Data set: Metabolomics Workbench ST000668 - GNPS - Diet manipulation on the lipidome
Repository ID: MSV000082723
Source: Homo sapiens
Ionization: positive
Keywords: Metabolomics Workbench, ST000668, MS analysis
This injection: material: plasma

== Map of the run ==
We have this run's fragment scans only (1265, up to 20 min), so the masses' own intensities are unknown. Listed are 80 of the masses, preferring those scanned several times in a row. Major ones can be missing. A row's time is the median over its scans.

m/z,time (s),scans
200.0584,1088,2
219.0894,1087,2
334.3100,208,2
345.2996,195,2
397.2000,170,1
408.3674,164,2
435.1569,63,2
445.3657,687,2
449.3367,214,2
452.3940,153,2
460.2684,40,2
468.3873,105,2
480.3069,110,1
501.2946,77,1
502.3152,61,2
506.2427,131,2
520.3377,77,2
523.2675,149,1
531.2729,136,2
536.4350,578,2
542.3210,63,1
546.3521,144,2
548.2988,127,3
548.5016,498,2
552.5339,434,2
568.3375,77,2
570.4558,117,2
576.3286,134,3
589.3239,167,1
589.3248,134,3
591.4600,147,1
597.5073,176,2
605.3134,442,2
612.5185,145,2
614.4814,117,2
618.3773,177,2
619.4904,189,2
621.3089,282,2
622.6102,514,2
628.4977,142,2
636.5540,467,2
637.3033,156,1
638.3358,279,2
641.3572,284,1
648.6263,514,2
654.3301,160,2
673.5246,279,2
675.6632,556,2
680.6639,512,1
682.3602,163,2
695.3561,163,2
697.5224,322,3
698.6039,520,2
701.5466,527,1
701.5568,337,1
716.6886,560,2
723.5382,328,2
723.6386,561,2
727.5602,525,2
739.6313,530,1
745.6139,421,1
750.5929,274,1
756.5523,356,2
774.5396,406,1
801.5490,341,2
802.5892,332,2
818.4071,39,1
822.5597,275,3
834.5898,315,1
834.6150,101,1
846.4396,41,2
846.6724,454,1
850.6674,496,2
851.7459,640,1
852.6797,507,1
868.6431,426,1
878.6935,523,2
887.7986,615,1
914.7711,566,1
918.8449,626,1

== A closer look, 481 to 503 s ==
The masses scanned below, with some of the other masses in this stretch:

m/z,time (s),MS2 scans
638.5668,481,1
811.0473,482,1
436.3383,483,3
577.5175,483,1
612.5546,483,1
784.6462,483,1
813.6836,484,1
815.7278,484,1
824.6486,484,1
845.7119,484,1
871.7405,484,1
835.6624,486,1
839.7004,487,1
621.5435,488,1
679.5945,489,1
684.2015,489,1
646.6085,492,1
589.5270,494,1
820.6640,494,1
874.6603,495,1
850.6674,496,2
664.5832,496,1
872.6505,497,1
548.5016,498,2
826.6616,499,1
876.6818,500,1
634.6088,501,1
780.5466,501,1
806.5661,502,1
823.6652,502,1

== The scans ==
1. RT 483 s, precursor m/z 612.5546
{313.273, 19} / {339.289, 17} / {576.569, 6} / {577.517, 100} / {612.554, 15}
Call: C37H74NO5+; most likely C37H70O5 as [M+NH4]+. No structure assigned.
Fragment ions:
- m/z 612.554 C37H74NO5+ (precursor)
- m/z 577.517 C37H69O4+
- m/z 339.289 C21H39O3+
- m/z 313.273 C19H37O3+

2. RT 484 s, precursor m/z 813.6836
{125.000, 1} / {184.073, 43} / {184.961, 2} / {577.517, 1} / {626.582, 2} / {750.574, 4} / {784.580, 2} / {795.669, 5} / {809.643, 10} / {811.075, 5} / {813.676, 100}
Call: SM 42:2;O2, C47H93N2O6P, [M+H]+; sphingomyelin by its class-specific fragments.
Fragment ions:
- m/z 813.676 C47H94N2O6P+ (precursor)
- m/z 795.669 C47H92N2O5P+
- m/z 184.073 C5H15NO4P+

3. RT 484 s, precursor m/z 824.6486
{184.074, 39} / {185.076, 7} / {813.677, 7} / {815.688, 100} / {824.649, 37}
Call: Ion formula probably C48H91NO7P+. Much of the strong signal is not assigned to this ion.

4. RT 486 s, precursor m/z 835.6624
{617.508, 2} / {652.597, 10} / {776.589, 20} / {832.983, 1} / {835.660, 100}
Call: Appears at about the same time as scan 2, and the two masses fit one molecule, C47H93N2O6P, as [M+H]+ there and [M+Na]+ here. Likely the lipid SM 42:2;O2 (C47H93N2O6P, [M+Na]+).
Fragment ions:
- m/z 835.660 C47H93N2NaO6P+ (precursor)
- m/z 776.589 C44H84NNaO6P+

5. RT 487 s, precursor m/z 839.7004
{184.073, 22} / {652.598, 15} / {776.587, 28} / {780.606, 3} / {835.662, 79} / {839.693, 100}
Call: Ion formula probably C49H96N2O6P+. A better scan would help confirm this.

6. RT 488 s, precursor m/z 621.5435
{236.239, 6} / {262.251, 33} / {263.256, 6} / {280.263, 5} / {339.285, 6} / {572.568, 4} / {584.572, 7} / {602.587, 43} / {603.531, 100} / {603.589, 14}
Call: Ion formula probably C39H73O5+.
Fragment ions:
- m/z 603.531 C39H71O4+

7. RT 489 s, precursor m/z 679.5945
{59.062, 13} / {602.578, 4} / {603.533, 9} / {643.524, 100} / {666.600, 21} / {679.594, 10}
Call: Likely inorganic or metal-containing ion.

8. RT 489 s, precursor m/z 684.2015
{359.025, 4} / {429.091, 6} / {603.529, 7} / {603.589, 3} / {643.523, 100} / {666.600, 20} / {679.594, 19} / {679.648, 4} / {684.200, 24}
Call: Likely siloxane background ion. A better scan would help confirm this.

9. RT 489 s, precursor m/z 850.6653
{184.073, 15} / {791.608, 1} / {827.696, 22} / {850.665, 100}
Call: Ion formula probably C50H93NO7P+.

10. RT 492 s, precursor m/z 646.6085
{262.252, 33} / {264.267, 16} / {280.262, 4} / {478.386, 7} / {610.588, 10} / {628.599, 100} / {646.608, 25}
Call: C42H80NO3+; most likely C42H79NO3 as [M+H]+. No structure assigned.
Fragment ions:
- m/z 646.608 C42H80NO3+ (precursor)
- m/z 628.599 C42H78NO2+
- m/z 610.588 C42H76NO+
- m/z 280.262 C18H34NO+
- m/z 264.267 C18H34N+
- m/z 262.252 C18H32N+

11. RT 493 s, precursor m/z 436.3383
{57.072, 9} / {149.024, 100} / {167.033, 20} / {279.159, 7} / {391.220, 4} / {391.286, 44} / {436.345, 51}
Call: The ion is C26H46NO4+. A better scan would help confirm this.

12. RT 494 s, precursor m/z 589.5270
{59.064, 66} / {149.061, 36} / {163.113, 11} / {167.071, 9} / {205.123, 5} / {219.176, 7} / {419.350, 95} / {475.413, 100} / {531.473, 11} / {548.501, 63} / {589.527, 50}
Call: Ion formula probably C37H69N2O3+. This ion alone may not settle the call.
Fragment ions:
- m/z 589.527 C37H69N2O3+ (precursor)
- m/z 548.501 C35H66NO3+
- m/z 475.413 C31H55O3+
- m/z 419.350 C27H47O3+
- m/z 167.071 C9H11O3+

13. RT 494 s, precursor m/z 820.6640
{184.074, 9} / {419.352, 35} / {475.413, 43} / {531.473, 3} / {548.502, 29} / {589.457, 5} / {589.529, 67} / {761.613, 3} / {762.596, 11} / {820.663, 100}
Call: Ion formula probably C47H91NNaO8+. This ion alone may not settle the call.
Fragment ions:
- m/z 820.663 C47H91NNaO8+ (precursor)
- m/z 531.473 C33H64NaO3+
- m/z 419.352 C27H47O3+

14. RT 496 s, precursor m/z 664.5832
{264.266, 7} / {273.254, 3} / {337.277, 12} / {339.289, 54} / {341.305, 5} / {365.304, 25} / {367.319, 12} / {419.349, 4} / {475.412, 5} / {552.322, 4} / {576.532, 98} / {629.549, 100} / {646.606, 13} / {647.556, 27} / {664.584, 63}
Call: The ion is C41H78NO5+. Class: Glycerolipids.
Fragment ions:
- m/z 664.584 C41H78NO5+ (precursor)
- m/z 647.556 C41H75O5+
- m/z 629.549 C41H73O4+
- m/z 576.532 C37H70NO3+
- m/z 475.412 C31H55O3+
- m/z 367.319 C23H43O3+
- m/z 365.304 C23H41O3+
- m/z 341.305 C21H41O3+
- m/z 339.289 C21H39O3+
- m/z 337.277 C24H35N+•

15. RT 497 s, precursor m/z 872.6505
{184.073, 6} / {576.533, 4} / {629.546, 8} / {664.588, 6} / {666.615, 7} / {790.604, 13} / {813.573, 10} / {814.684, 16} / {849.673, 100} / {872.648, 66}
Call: Ion formula probably C50H92NNaO7P+. This ion alone may not settle the call. Much of the strong signal is not assigned to this ion.

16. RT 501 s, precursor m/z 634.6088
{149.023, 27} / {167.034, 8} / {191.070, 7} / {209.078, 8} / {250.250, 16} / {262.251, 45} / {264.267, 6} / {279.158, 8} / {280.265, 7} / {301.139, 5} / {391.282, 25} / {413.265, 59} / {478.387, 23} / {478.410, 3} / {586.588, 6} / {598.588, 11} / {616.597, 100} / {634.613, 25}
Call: Ion formula probably C41H80NO3+. A better scan would help confirm this.

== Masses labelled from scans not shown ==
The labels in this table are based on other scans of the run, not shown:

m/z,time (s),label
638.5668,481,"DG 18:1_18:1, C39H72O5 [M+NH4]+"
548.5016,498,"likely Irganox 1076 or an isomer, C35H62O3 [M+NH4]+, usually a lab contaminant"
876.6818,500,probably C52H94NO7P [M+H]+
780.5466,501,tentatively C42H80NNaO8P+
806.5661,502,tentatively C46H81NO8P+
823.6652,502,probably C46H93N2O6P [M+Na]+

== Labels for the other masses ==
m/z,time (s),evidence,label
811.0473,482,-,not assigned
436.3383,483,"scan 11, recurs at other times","probably C26H46NO4+ (perhaps background, or a peak's tail)"
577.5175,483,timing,probably [M+H-H2O]+ of the molecule that gives 612.5546 (C37H70O5)
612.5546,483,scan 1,probably C37H70O5 [M+NH4]+
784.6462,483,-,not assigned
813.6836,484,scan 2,"SM 42:2;O2, C47H93N2O6P [M+H]+"
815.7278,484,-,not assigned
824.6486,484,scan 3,tentatively C48H91NO7P+ (the spectrum may be mixed)
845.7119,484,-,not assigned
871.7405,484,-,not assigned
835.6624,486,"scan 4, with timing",probably [M+Na]+ of the molecule that gives 813.6836 (SM 42:2;O2)
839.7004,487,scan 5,tentatively C49H96N2O6P+
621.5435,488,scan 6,tentatively C39H73O5+
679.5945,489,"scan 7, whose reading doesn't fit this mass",not assigned
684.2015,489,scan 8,probably a siloxane background ion
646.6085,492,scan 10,probably C42H79NO3 [M+H]+
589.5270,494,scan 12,tentatively C37H69N2O3+
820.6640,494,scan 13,tentatively C47H91NNaO8+
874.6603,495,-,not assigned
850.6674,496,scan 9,tentatively C50H93NO7P+
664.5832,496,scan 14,C41H78NO5+
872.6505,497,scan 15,tentatively C50H92NNaO7P+ (the spectrum may be mixed)
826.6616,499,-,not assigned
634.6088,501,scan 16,tentatively C41H80NO3+

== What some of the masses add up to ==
- At 483 s, 2 masses probably come from one molecule, C37H70O5: 612.5546 [M+NH4]+ and 577.5175 [M+H-H2O]+.
- At 484 s, 2 masses probably come from one molecule, SM 42:2;O2 (C47H93N2O6P): 813.6836 [M+H]+ and 835.6624 [M+Na]+.